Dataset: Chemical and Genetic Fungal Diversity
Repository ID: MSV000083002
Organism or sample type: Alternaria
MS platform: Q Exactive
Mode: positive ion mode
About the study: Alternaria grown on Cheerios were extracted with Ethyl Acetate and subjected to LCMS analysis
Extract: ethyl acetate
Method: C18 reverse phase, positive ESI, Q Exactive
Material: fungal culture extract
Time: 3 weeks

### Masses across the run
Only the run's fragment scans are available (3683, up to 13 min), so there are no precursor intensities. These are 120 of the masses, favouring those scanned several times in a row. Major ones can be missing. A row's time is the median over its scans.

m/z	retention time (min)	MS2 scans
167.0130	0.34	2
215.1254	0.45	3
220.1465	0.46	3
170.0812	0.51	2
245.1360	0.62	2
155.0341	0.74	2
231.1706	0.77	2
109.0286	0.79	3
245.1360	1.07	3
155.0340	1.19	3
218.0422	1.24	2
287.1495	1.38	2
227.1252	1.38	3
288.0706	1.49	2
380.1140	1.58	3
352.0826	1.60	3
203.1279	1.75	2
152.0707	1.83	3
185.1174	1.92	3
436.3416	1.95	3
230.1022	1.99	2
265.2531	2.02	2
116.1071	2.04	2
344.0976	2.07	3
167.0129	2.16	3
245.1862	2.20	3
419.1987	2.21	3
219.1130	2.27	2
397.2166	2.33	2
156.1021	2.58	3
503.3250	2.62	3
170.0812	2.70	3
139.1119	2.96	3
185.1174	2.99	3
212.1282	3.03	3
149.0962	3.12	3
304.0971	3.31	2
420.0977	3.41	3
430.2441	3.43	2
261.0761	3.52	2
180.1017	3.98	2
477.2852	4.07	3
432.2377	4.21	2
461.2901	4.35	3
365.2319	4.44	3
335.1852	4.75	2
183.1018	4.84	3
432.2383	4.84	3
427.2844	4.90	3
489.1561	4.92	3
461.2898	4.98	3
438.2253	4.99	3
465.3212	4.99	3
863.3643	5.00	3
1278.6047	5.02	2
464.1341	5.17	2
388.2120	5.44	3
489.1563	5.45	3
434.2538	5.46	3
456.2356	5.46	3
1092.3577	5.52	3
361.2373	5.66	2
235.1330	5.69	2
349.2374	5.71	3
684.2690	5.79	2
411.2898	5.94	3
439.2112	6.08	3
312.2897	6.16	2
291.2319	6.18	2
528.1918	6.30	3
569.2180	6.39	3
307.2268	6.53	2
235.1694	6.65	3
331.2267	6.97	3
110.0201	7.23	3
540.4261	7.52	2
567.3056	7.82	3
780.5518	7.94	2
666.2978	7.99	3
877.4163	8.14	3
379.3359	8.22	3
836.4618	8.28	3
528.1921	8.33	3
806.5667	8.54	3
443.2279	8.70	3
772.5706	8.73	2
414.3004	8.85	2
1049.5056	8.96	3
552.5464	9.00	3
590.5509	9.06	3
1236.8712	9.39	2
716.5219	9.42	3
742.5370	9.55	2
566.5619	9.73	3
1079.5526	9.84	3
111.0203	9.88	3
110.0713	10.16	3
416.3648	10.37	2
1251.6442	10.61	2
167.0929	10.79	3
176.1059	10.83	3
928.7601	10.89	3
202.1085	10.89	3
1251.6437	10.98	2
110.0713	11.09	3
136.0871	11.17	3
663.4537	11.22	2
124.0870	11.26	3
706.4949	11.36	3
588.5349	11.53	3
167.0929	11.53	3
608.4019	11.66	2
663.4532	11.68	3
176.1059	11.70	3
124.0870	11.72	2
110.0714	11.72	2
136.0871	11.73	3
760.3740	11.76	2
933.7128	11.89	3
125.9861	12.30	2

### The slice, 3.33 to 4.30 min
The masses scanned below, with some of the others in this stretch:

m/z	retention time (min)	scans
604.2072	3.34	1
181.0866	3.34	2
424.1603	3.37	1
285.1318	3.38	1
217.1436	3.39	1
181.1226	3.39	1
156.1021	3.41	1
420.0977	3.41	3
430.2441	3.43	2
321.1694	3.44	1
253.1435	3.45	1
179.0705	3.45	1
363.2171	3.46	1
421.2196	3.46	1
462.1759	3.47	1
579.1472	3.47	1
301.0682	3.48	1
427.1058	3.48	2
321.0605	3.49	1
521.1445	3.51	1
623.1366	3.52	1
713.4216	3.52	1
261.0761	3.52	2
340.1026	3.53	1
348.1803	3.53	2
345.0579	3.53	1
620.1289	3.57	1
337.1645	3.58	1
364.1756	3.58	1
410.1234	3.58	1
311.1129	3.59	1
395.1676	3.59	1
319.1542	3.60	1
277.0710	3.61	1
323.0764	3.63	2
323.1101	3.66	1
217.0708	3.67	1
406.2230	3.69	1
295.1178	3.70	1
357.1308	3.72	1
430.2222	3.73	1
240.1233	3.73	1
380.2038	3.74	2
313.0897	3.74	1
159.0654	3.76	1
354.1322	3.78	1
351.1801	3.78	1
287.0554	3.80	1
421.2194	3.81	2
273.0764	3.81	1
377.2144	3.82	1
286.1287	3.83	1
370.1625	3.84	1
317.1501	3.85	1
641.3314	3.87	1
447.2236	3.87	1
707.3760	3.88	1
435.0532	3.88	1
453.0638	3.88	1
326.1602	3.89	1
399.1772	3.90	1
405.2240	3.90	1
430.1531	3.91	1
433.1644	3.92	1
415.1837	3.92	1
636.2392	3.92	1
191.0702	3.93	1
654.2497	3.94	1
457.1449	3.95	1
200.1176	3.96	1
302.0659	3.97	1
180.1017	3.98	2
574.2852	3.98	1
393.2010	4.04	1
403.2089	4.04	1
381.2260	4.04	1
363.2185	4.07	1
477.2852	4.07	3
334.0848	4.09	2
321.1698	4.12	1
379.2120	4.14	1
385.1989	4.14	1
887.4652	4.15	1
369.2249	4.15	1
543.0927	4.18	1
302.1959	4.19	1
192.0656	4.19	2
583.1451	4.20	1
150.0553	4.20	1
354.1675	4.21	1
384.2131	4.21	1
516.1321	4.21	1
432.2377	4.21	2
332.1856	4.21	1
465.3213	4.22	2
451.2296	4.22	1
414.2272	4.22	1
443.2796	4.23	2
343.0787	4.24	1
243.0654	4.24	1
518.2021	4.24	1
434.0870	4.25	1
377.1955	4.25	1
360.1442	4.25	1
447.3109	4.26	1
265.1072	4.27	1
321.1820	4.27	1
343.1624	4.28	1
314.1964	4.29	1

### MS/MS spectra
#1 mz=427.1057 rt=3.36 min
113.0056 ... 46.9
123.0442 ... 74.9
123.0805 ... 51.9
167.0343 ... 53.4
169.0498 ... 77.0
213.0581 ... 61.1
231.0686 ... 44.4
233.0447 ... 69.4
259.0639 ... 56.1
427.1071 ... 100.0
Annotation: Composition C19H23O9S+; not identified further. Confidence 0.99.
Assigned peaks: m/z 113.0056 C5H5OS+ | m/z 123.0442 C7H7O2+ | m/z 123.0805 C8H11O+ | m/z 167.0343 C8H7O4+ | m/z 169.0498 C8H9O4+ | m/z 213.0581 C10H13O3S+ | m/z 231.0686 C10H15O4S+ | m/z 233.0447 C12H9O5+ | m/z 259.0639 C11H15O5S+ | m/z 427.1071 C19H23O9S+ precursor

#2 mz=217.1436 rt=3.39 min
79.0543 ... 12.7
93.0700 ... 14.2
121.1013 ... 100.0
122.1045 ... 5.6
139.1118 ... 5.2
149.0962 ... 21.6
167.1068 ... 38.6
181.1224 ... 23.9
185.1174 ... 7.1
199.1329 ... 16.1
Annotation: C11H21O4+; most likely C11H20O4 as [M+H]+. No structure assigned. Confidence 0.98.
Assigned peaks: m/z 79.0543 C6H7+ | m/z 93.0700 C7H9+ | m/z 121.1013 C9H13+ | m/z 139.1118 C9H15O+ (C2H6O3 lost) | m/z 149.0962 C10H13O+ | m/z 167.1068 C10H15O2+ | m/z 181.1224 C11H17O2+ (2 H2O lost) | m/z 185.1174 C10H17O3+ (CH4O lost) | m/z 199.1329 C11H19O3+ (H2O lost)

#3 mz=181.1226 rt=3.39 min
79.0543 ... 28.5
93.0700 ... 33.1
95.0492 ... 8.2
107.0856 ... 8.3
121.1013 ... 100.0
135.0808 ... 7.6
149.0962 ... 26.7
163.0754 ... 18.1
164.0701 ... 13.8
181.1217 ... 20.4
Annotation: Comes out with scan 2, and together they fit one molecule, C11H20O4, as [M+H]+ there and [M+H-2H2O]+ here. That would make the ion C11H17O2+.
Assigned peaks: m/z 79.0543 C6H7+ | m/z 93.0700 C7H9+ (C4H8O2 lost) | m/z 95.0492 C6H7O+ (C5H10O lost) | m/z 107.0856 C8H11+ (C3H6O2 lost) | m/z 121.1013 C9H13+ (C2H4O2 lost) | m/z 135.0808 C9H11O+ (C2H6O lost) | m/z 149.0962 C10H13O+ (CH4O lost) | m/z 181.1217 C11H17O2+ precursor

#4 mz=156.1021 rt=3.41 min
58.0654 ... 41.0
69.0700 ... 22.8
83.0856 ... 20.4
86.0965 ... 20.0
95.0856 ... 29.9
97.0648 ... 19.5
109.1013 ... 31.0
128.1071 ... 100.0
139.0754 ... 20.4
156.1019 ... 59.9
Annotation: Composition C8H14NO2+; not identified further. Confidence 1.00.
Assigned peaks: m/z 69.0700 C5H9+ (C3H5NO2 lost) | m/z 83.0856 C6H11+ (C2H3NO2 lost) | m/z 95.0856 C7H11+ (CH3NO2 lost) | m/z 97.0648 C6H9O+ (C2H5NO lost) | m/z 139.0754 C8H11O2+ (NH3 lost) | m/z 156.1019 C8H14NO2+ precursor

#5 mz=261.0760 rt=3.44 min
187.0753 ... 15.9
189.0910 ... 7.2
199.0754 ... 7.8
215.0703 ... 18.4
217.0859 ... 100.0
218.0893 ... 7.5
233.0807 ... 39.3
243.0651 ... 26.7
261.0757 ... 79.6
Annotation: Composition C14H13O5+; not identified further. Possibly formed in the source. Confidence 1.00.
Assigned peaks: m/z 187.0753 C12H11O2+ (C2H2O3 lost) | m/z 189.0910 C12H13O2+ (C2O3 lost) | m/z 199.0754 C13H11O2+ (CH2O3 lost) | m/z 215.0703 C13H11O3+ (CH2O2 lost) | m/z 217.0859 C13H13O3+ (CO2 lost) | m/z 233.0807 C13H13O4+ (CO lost) | m/z 243.0651 C14H11O4+ (H2O lost) | m/z 261.0757 C14H13O5+ precursor

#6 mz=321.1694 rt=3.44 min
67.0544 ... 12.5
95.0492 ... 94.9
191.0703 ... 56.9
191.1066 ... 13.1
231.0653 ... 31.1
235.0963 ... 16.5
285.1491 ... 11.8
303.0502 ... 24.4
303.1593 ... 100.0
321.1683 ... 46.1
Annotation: C18H25O5+; most likely C18H24O5 as [M+H]+. No structure assigned. Confidence 0.90.
Assigned peaks: m/z 67.0544 C5H7+ | m/z 95.0492 C6H7O+ | m/z 191.0703 C11H11O3+ | m/z 191.1066 C12H15O2+ | m/z 235.0963 C13H15O4+ (C5H10O lost) | m/z 285.1491 C18H21O3+ (2 H2O lost) | m/z 303.1593 C18H23O4+ (H2O lost) | m/z 321.1683 C18H25O5+ precursor

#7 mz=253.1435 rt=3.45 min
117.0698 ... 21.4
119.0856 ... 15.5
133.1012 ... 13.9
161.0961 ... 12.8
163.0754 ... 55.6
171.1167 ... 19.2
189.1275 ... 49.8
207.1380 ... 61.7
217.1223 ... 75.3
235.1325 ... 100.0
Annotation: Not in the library, but it fragments like 9a-hydroxy-3,4a,5-trimethyl-5,6,7,8,8a,9-hexahydro-4H-benzo[f][1]benzofuran-2-one (CC1=C2CC3(C)C(C)CCCC3CC2(O)OC1=O) offset by +1.9793 = +O -CH2. So [M+H]+ of C14H20O4. The formula is firmer than the structure.
Assigned peaks: m/z 117.0698 C9H9+ | m/z 119.0856 C9H11+ | m/z 133.1012 C10H13+ | m/z 161.0961 C11H13O+ (C3H8O3 lost) | m/z 163.0754 C10H11O2+ (C4H10O2 lost) | m/z 189.1275 C13H17O+ (CH2O2 + H2O lost) | m/z 207.1380 C13H19O2+ (CH2O2 lost) | m/z 217.1223 C14H17O2+ (2 H2O lost) | m/z 235.1325 C14H19O3+ (H2O lost)

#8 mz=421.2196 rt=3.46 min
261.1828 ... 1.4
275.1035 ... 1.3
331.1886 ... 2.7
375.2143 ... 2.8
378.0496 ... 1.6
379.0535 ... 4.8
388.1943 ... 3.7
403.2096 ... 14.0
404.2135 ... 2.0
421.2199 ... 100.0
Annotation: C21H34NaO7+; most likely C21H34O7 as [M+Na]+. No structure assigned. Confidence 0.94.
Assigned peaks: m/z 261.1828 C15H26NaO2+ | m/z 331.1886 C18H28NaO4+ (C3H6O3 lost) | m/z 375.2143 C20H32NaO5+ (CH2O2 lost) | m/z 403.2096 C21H32NaO6+ (H2O lost) | m/z 421.2199 C21H34NaO7+ precursor

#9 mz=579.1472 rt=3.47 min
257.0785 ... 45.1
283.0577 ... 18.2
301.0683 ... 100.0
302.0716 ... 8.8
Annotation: Composition C28H28NaO12+; not identified further. Confidence 0.97.
Assigned peaks: m/z 257.0785 C13H14NaO4+ | m/z 283.0577 C14H12NaO5+ | m/z 301.0683 C14H14NaO6+

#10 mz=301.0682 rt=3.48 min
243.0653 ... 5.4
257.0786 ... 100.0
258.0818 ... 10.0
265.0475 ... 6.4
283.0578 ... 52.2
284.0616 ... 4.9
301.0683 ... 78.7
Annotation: C14H14NaO6+; most likely C14H14O6 as [M+Na]+. No structure assigned. Confidence 0.97.
Candidates for C14H14O6 [M+Na]+, with the chance of each: Alternarienonic acid, COc1cc(O)c(C(=O)O)c(C2=C(C)CC(O)C2=O)c1: 0.12 | COc1cc(O)c2c(c1)C(C(=O)O)=C(C)CC(O)C2=O: 0.03 | something else: 0.85
Assigned peaks: m/z 243.0653 C14H11O4+ | m/z 257.0786 C13H14NaO4+ (CO2 lost) | m/z 283.0578 C14H12NaO5+ (H2O lost) | m/z 301.0683 C14H14NaO6+ precursor

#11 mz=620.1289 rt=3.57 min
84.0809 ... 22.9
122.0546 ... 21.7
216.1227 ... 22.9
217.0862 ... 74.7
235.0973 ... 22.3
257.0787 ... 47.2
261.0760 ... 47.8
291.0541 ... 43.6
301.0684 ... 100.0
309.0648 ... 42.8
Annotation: Small ions: 84.0809 C5H10N+. No formula scored well. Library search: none.

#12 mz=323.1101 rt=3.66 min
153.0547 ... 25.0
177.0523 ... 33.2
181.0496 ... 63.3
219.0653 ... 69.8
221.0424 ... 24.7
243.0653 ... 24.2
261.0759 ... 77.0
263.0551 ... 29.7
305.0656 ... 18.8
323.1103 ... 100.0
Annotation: C14H20NaO7+; most likely C14H20O7 as [M+Na]+. No structure assigned. Confidence 0.93.
Assigned peaks: m/z 153.0547 C8H9O3+ | m/z 177.0523 C8H10NaO3+ | m/z 181.0496 C9H9O4+ | m/z 219.0653 C12H11O4+ | m/z 221.0424 C9H10NaO5+ | m/z 323.1103 C14H20NaO7+ precursor

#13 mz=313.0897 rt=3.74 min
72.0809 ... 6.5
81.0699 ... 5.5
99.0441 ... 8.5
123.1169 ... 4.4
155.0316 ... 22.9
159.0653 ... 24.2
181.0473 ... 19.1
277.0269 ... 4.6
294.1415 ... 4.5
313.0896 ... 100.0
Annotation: Mass differences fit C5H8O4 to 181.0473. Small ions: 159.0653 C7H11O4+, 99.0441 C5H7O2+, 81.0699 C6H9+, 72.0809 C4H10N+. No formula scored well. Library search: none.

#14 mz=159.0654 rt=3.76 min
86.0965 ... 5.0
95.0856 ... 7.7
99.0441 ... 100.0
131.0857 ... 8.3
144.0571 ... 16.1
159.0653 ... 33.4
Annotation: C7H11O4+; most likely C7H10O4 as [M+H]+. No structure assigned. Confidence 0.84.
Candidates for C7H10O4 [M+H]+, with the chance of each: 5-methoxy-3-methyl-5-oxopent-2-enoic acid, COC(=O)CC(C)=CC(=O)O: 0.13 | methyl 3-methyl-2-oxooxolane-3-carboxylate, COC(=O)C1(C)CCOC1=O: 0.06 | methyl (Z)-3-hydroxy-5-oxohex-3-enoate, COC(=O)CC(O)=CC(C)=O: 0.06 | something else: 0.75
Assigned peaks: m/z 99.0441 C5H7O2+ (C2H4O2 lost) | m/z 159.0653 C7H11O4+ precursor

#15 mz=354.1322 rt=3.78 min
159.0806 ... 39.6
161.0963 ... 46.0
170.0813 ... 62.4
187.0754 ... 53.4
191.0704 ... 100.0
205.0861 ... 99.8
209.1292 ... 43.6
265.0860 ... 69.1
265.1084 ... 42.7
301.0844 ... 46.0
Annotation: Likely calcium adduct ion: CaC11H26N2O8+. Confidence 0.66.

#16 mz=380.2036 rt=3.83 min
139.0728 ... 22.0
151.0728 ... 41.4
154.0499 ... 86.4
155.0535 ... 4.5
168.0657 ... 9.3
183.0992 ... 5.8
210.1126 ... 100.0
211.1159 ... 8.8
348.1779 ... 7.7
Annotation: Small ions: 168.0657 C8H10NO3+, 154.0499 C7H8NO3+. No formula scored well. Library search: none.

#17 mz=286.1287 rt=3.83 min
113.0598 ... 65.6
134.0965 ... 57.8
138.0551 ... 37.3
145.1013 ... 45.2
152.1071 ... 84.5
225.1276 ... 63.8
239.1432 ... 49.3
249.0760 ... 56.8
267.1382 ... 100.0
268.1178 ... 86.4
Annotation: Ion formula probably C13H20NO6+. Confidence 0.59.
Assigned peaks: m/z 113.0598 C6H9O2+ | m/z 134.0965 C9H12N+ | m/z 138.0551 C7H8NO2+ | m/z 145.1013 C11H13+ | m/z 152.1071 C9H14NO+ | m/z 268.1178 C13H18NO5+ (H2O lost)

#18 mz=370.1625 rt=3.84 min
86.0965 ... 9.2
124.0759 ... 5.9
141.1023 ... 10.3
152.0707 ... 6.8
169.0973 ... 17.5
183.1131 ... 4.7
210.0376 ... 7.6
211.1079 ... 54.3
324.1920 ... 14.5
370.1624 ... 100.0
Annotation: Ion formula probably C19H25NNaO5+. A better scan would help confirm this.

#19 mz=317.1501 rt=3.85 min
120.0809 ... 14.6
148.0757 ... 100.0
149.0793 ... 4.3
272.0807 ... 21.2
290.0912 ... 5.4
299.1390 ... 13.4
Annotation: Ion formula probably C17H21N2O4+. Confidence 0.81.
Assigned peaks: m/z 120.0809 C8H10N+ | m/z 148.0757 C9H10NO+ | m/z 299.1390 C17H19N2O3+ (H2O lost)

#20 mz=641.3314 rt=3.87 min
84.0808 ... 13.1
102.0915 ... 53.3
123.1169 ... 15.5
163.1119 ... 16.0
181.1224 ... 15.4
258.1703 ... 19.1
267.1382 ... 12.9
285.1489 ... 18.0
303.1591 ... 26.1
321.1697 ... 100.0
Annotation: Possibly a dimer of the ion at 321.1697. Small ions: 163.1119 C11H15O+, 123.1169 C9H15+, 102.0915 C5H12NO+, 84.0808 C5H10N+. No formula scored well. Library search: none.

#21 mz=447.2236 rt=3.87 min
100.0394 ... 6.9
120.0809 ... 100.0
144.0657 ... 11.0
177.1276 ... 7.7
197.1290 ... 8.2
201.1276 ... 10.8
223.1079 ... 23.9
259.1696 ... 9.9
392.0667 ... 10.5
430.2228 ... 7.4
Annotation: Composition C22H31N4O6+; not identified further. Confidence 0.93. Likely class: Polypeptides. A better scan would help confirm this.
Assigned peaks: m/z 100.0394 C4H6NO2+ | m/z 120.0809 C8H10N+ | m/z 144.0657 C6H10NO3+ | m/z 177.1276 C12H17O+ | m/z 197.1290 C10H17N2O2+ | m/z 201.1276 C14H17O+ | m/z 223.1079 C11H15N2O3+ | m/z 259.1696 C17H23O2+

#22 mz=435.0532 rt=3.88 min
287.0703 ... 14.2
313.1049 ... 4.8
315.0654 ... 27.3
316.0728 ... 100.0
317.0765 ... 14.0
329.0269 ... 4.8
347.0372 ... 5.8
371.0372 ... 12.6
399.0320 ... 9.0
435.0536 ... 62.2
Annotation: Ion formula probably C23H15O7S+. Another ion of the same compound would help confirm this. Confidence 0.76.
Assigned peaks: m/z 287.0703 C19H11O3+ | m/z 315.0654 C20H11O4+ | m/z 316.0728 C20H12O4+• | m/z 347.0372 C20H11O4S+ (C3H4O3 lost) | m/z 435.0536 C23H15O7S+ precursor

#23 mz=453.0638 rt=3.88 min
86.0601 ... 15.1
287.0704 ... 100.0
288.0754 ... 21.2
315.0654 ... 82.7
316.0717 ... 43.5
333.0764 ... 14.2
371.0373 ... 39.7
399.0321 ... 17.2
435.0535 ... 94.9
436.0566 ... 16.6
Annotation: C23H17O8S+; most likely C23H16O8S as [M+H]+. No structure assigned. Confidence 0.78.
Assigned peaks: m/z 287.0704 C19H11O3+ | m/z 315.0654 C20H11O4+ | m/z 333.0764 C20H13O5+ | m/z 435.0535 C23H15O7S+ (H2O lost)

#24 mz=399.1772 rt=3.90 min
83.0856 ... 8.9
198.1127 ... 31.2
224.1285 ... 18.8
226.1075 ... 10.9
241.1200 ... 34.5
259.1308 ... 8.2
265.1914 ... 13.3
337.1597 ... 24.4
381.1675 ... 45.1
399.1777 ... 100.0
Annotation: Mass differences fit H2O to 381.1675. Small ions: 83.0856 C6H11+. No formula scored well. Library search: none.

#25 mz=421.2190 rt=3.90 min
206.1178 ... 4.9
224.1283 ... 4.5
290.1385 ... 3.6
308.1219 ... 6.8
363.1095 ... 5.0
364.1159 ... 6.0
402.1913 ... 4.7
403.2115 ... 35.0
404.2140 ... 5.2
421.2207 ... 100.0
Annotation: Ion formula probably C21H34NaO7+. A better scan would help confirm this.

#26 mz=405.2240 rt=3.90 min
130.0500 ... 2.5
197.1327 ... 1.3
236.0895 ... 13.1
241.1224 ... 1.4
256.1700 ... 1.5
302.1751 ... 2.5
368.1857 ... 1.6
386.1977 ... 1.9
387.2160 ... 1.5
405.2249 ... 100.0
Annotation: Ion formula probably C21H34NaO6+. A better scan would help confirm this.

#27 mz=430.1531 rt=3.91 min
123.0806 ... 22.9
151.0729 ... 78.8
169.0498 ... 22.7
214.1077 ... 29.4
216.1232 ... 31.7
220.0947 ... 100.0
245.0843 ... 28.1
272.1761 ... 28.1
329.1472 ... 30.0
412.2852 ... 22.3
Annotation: Ion formula probably C19H28NO8S+. Confidence 0.77.
Assigned peaks: m/z 123.0806 C8H11O+ | m/z 169.0498 C8H9O4+ | m/z 214.1077 C10H16NO4+ | m/z 216.1232 C10H18NO4+ | m/z 245.0843 C11H17O4S+ | m/z 329.1472 C15H23NO7+•

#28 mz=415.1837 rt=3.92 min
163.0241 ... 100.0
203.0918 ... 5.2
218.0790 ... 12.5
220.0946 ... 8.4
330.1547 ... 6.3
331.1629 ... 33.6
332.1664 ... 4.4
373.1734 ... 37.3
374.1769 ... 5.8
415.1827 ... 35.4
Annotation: Ion formula probably C20H28N2NaO6+. Another ion of the same compound would help confirm this. Confidence 0.71.
Assigned peaks: m/z 163.0241 C5H7O6+ | m/z 203.0918 C9H15O5+ | m/z 218.0790 C10H13NNaO3+ | m/z 220.0946 C10H15NNaO3+ | m/z 331.1629 C16H24N2NaO4+ (C4H4O2 lost) | m/z 373.1734 C18H26N2NaO5+ (C2H2O lost) | m/z 415.1827 C20H28N2NaO6+ precursor

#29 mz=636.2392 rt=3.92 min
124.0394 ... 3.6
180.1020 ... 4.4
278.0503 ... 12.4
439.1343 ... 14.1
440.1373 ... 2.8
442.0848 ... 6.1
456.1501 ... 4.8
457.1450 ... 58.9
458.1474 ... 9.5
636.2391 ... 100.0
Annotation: Small ions: 124.0394 C6H6NO2+. Tentative formulas, best first: C29H38N3O13+ 0.12. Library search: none.

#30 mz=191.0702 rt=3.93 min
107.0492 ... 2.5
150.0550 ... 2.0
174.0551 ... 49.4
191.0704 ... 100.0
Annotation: Ion formula probably C11H11O3+. A better scan would help confirm this.

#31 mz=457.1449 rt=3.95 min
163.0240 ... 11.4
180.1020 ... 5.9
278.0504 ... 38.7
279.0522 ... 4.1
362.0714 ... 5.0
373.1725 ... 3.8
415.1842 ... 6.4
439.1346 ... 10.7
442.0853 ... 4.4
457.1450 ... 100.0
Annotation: Mass differences fit H2O to 439.1346. Tentative formulas, best first: C19H25N2O11+ 0.89. If right, neutral C19H24N2O11, [M+H]+. Under C19H25N2O11+: peaks explained: 439.1346 C19H23N2O10+, 362.0714 C13H16NO11+, 278.0504 C9H12NO9+, 180.1020 C10H14NO2+, 163.0240 C5H7O6+. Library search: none.

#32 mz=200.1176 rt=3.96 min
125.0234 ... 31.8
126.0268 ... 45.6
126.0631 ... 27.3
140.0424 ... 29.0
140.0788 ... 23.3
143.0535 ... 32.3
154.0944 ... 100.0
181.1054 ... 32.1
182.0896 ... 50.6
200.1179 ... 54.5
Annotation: No formula scored well. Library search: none.

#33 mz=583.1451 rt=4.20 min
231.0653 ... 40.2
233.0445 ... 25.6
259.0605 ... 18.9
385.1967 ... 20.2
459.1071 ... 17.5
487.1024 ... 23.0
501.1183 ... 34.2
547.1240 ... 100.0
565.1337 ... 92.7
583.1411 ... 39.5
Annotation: C29H27O13+; most likely C29H26O13 as [M+H]+. No structure assigned. Confidence 0.93.
Assigned peaks: m/z 231.0653 C13H11O4+ | m/z 233.0445 C12H9O5+ | m/z 259.0605 C14H11O5+ | m/z 459.1071 C26H19O8+ | m/z 487.1024 C27H19O9+ | m/z 501.1183 C28H21O9+ | m/z 547.1240 C29H23O11+ (2 H2O lost) | m/z 565.1337 C29H25O12+ (H2O lost) | m/z 583.1411 C29H27O13+ precursor

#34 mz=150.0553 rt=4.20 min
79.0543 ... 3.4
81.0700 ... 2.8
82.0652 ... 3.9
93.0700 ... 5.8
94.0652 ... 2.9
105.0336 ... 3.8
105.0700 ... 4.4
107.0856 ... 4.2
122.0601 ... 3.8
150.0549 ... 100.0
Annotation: C8H8NO2+; most likely C8H7NO2 as [M+H]+. No structure assigned.

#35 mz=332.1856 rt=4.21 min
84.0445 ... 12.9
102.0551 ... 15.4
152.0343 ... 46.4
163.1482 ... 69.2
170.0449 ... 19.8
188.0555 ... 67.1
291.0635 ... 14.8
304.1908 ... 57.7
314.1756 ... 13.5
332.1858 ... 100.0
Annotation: Composition C19H26NO4+; not identified further. Confidence 1.00.
Assigned peaks: m/z 84.0445 C4H6NO+ | m/z 102.0551 C4H8NO2+ | m/z 152.0343 C7H6NO3+ | m/z 163.1482 C12H19+ | m/z 170.0449 C7H8NO4+ | m/z 304.1908 C18H26NO3+ (CO lost) | m/z 314.1756 C19H24NO3+ (H2O lost) | m/z 332.1858 C19H26NO4+ precursor

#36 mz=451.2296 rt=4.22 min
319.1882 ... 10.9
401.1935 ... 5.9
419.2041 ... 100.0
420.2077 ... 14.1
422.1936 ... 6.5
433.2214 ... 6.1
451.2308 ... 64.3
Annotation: C22H36NaO8+; most likely C22H36O8 as [M+Na]+. No structure assigned. Confidence 0.97.
Assigned peaks: m/z 319.1882 C17H28NaO4+ | m/z 419.2041 C21H32NaO7+ (CH4O lost) | m/z 433.2214 C22H34NaO7+ (H2O lost) | m/z 451.2308 C22H36NaO8+ precursor

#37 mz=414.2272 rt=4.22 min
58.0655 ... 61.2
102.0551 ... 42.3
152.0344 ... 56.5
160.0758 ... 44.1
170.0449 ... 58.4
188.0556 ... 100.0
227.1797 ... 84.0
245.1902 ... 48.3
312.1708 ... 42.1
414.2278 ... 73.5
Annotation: Composition C24H32NO5+; not identified further. Confidence 1.00.
Assigned peaks: m/z 58.0655 C3H8N+ | m/z 102.0551 C4H8NO2+ | m/z 152.0344 C7H6NO3+ | m/z 160.0758 C10H10NO+ | m/z 170.0449 C7H8NO4+ | m/z 188.0556 C7H10NO5+ | m/z 227.1797 C17H23+ | m/z 245.1902 C17H25O+ | m/z 414.2278 C24H32NO5+ precursor

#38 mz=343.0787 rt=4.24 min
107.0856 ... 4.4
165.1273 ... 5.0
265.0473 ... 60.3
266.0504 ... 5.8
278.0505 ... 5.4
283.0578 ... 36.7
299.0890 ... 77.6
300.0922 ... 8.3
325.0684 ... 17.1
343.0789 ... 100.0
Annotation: C16H16NaO7+; most likely C16H16O7 as [M+Na]+. No structure assigned. Confidence 0.95.
Assigned peaks: m/z 107.0856 C8H11+ | m/z 265.0473 C14H10NaO4+ (C2H6O3 lost) | m/z 283.0578 C14H12NaO5+ (C2H4O2 lost) | m/z 299.0890 C15H16NaO5+ (CO2 lost) | m/z 325.0684 C16H14NaO6+ (H2O lost) | m/z 343.0789 C16H16NaO7+ precursor

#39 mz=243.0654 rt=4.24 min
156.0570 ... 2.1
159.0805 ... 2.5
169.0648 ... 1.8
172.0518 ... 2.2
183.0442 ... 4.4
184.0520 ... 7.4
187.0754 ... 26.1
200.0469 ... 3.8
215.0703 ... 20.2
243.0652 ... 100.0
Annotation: Composition C14H11O4+; not identified further. Confidence 1.00.
Assigned peaks: m/z 159.0805 C11H11O+ (C3O3 lost) | m/z 169.0648 C12H9O+ (C2H2O3 lost) | m/z 183.0442 C12H7O2+ (C2H4O2 lost) | m/z 184.0520 C12H8O2+• | m/z 187.0754 C12H11O2+ (C2O2 lost) | m/z 200.0469 C12H8O3+• | m/z 215.0703 C13H11O3+ (CO lost) | m/z 243.0652 C14H11O4+ precursor

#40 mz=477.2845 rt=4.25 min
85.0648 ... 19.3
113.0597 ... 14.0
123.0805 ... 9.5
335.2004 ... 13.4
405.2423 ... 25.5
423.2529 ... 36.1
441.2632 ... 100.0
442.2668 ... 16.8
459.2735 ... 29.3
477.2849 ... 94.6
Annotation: Composition C27H41O7+; not identified further. Confidence 1.00.
Assigned peaks: m/z 85.0648 C5H9O+ | m/z 113.0597 C6H9O2+ | m/z 123.0805 C8H11O+ | m/z 405.2423 C27H33O3+ | m/z 423.2529 C27H35O4+ (3 H2O lost) | m/z 441.2632 C27H37O5+ (2 H2O lost) | m/z 459.2735 C27H39O6+ (H2O lost) | m/z 477.2849 C27H41O7+ precursor

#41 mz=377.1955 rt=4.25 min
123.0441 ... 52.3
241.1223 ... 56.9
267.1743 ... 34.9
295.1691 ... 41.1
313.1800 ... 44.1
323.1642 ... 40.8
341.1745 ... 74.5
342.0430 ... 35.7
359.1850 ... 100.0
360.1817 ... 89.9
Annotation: C21H29O6+; most likely C21H28O6 as [M+H]+. No structure assigned. Confidence 0.92.
Assigned peaks: m/z 123.0441 C7H7O2+ | m/z 241.1223 C16H17O2+ | m/z 267.1743 C19H23O+ | m/z 295.1691 C20H23O2+ | m/z 313.1800 C20H25O3+ (CH2O2 + H2O lost) | m/z 323.1642 C21H23O3+ (3 H2O lost) | m/z 341.1745 C21H25O4+ (2 H2O lost) | m/z 359.1850 C21H27O5+ (H2O lost)

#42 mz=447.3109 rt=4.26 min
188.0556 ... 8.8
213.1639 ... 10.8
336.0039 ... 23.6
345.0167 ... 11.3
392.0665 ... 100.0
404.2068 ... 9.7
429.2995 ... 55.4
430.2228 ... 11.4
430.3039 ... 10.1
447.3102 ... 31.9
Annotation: Ion formula probably C27H43O5+. Some main peaks are unassigned, so the spectrum may be mixed.

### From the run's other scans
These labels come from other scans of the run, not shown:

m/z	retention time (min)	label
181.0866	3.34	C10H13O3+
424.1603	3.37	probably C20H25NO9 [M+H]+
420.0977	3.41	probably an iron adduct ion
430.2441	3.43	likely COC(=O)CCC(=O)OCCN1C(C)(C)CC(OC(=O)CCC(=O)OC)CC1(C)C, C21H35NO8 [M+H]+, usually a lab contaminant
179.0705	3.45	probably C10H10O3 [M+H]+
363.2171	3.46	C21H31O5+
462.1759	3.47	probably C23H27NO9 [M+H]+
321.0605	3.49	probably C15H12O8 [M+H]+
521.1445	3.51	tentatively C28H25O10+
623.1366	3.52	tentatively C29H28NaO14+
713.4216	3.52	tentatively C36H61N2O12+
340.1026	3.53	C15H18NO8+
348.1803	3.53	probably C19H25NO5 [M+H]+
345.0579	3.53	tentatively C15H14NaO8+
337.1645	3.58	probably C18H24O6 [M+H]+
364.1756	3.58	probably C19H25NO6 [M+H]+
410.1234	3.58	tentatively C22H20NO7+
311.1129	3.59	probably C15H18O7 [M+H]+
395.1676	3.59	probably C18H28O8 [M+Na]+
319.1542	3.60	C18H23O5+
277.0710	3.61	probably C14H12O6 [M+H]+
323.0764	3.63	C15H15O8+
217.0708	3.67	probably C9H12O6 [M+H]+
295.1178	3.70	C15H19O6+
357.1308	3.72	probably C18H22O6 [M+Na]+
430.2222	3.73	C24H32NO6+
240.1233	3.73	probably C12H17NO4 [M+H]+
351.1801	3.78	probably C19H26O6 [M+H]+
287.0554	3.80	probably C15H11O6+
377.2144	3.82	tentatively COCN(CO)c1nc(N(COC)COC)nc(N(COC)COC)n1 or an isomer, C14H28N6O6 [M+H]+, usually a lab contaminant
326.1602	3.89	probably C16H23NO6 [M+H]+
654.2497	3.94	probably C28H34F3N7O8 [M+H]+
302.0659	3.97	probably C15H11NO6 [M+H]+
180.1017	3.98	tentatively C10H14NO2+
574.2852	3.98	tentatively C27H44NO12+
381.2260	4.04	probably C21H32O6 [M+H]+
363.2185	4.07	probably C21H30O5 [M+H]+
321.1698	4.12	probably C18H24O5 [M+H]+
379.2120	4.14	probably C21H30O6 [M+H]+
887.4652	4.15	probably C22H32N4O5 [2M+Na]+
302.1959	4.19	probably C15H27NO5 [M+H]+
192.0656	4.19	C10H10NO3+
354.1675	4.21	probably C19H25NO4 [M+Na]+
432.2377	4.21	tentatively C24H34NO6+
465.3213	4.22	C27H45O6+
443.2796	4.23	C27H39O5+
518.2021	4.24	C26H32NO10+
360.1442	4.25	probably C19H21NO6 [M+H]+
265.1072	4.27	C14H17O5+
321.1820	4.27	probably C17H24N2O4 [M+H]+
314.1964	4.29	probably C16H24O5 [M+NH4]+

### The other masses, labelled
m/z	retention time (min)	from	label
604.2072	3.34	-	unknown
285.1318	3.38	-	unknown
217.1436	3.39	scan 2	probably C11H20O4 [M+H]+
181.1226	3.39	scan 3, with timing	probably [M+H-2H2O]+ of the molecule that gives 217.1436 (C11H20O4)
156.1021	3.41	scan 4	C8H14NO2+
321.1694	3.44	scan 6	probably C18H24O5 [M+H]+
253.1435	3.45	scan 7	probably C14H20O4 [M+H]+
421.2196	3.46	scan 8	probably C21H34O7 [M+Na]+
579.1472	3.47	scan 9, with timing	probably [2M+Na]+ of the molecule that gives 301.0682 (C14H14O6)
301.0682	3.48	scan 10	probably C14H14O6 [M+Na]+
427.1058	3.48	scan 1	C19H23O9S+
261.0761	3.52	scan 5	C14H13O5+
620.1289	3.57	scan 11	unknown
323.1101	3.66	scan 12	probably C14H20O7 [M+Na]+
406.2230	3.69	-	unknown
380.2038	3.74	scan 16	unknown
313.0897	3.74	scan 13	unknown
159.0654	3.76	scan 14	probably C7H10O4 [M+H]+
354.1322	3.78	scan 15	probably a calcium adduct ion
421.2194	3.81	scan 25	tentatively C21H34NaO7+
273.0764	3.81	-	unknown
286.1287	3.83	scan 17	tentatively C13H20NO6+
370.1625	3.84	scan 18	tentatively C19H25NNaO5+
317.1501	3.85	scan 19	tentatively C17H21N2O4+
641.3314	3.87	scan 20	unknown
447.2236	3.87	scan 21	probably C22H31N4O6+
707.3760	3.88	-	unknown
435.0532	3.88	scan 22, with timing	probably [M+H-H2O]+ of the molecule that gives 453.0638 (C23H16O8S)
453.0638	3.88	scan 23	probably C23H16O8S [M+H]+
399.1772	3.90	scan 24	unknown
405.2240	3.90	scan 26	tentatively C21H34NaO6+
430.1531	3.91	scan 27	tentatively C19H28NO8S+
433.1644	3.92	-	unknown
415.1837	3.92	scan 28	tentatively C20H28N2NaO6+
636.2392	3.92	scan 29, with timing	probably [M+H-H2O]+ of the molecule that gives 654.2497 (C28H34F3N7O8)
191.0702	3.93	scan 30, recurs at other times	tentatively C11H11O3+ (perhaps background, or a peak's tail)
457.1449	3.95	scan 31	unknown
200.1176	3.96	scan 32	unknown
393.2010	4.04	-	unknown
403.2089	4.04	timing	probably [M+Na]+ of the molecule that gives 381.2260 (C21H32O6)
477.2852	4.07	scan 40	C27H41O7+
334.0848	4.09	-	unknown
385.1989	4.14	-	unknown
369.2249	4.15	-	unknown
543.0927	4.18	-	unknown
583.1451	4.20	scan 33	probably C29H26O13 [M+H]+
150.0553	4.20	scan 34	probably C8H7NO2 [M+H]+
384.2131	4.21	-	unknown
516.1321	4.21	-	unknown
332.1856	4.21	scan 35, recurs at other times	C19H26NO4+ (perhaps background, or a peak's tail)
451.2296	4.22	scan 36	probably C22H36O8 [M+Na]+
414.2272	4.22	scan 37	C24H32NO5+
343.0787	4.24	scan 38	probably C16H16O7 [M+Na]+
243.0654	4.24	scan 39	C14H11O4+
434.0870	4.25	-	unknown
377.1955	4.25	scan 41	probably C21H28O6 [M+H]+
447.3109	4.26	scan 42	tentatively C27H43O5+ (the spectrum may be mixed)
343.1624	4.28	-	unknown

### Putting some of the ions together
- At 3.39 min, 2 masses probably come from one molecule, C11H20O4: 217.1436 [M+H]+ and 181.1226 [M+H-2H2O]+.
- At 3.48 min, 2 masses probably come from one molecule, C14H14O6: 301.0682 [M+Na]+ and 579.1472 [2M+Na]+.
- At 3.88 min, 2 masses probably come from one molecule, C23H16O8S: 453.0638 [M+H]+ and 435.0532 [M+H-H2O]+.
- At 3.94 min, 2 masses probably come from one molecule, C28H34F3N7O8: 654.2497 [M+H]+ and 636.2392 [M+H-H2O]+.
- At 4.04 min, 2 masses probably come from one molecule, C21H32O6: 381.2260 [M+H]+ and 403.2089 [M+Na]+.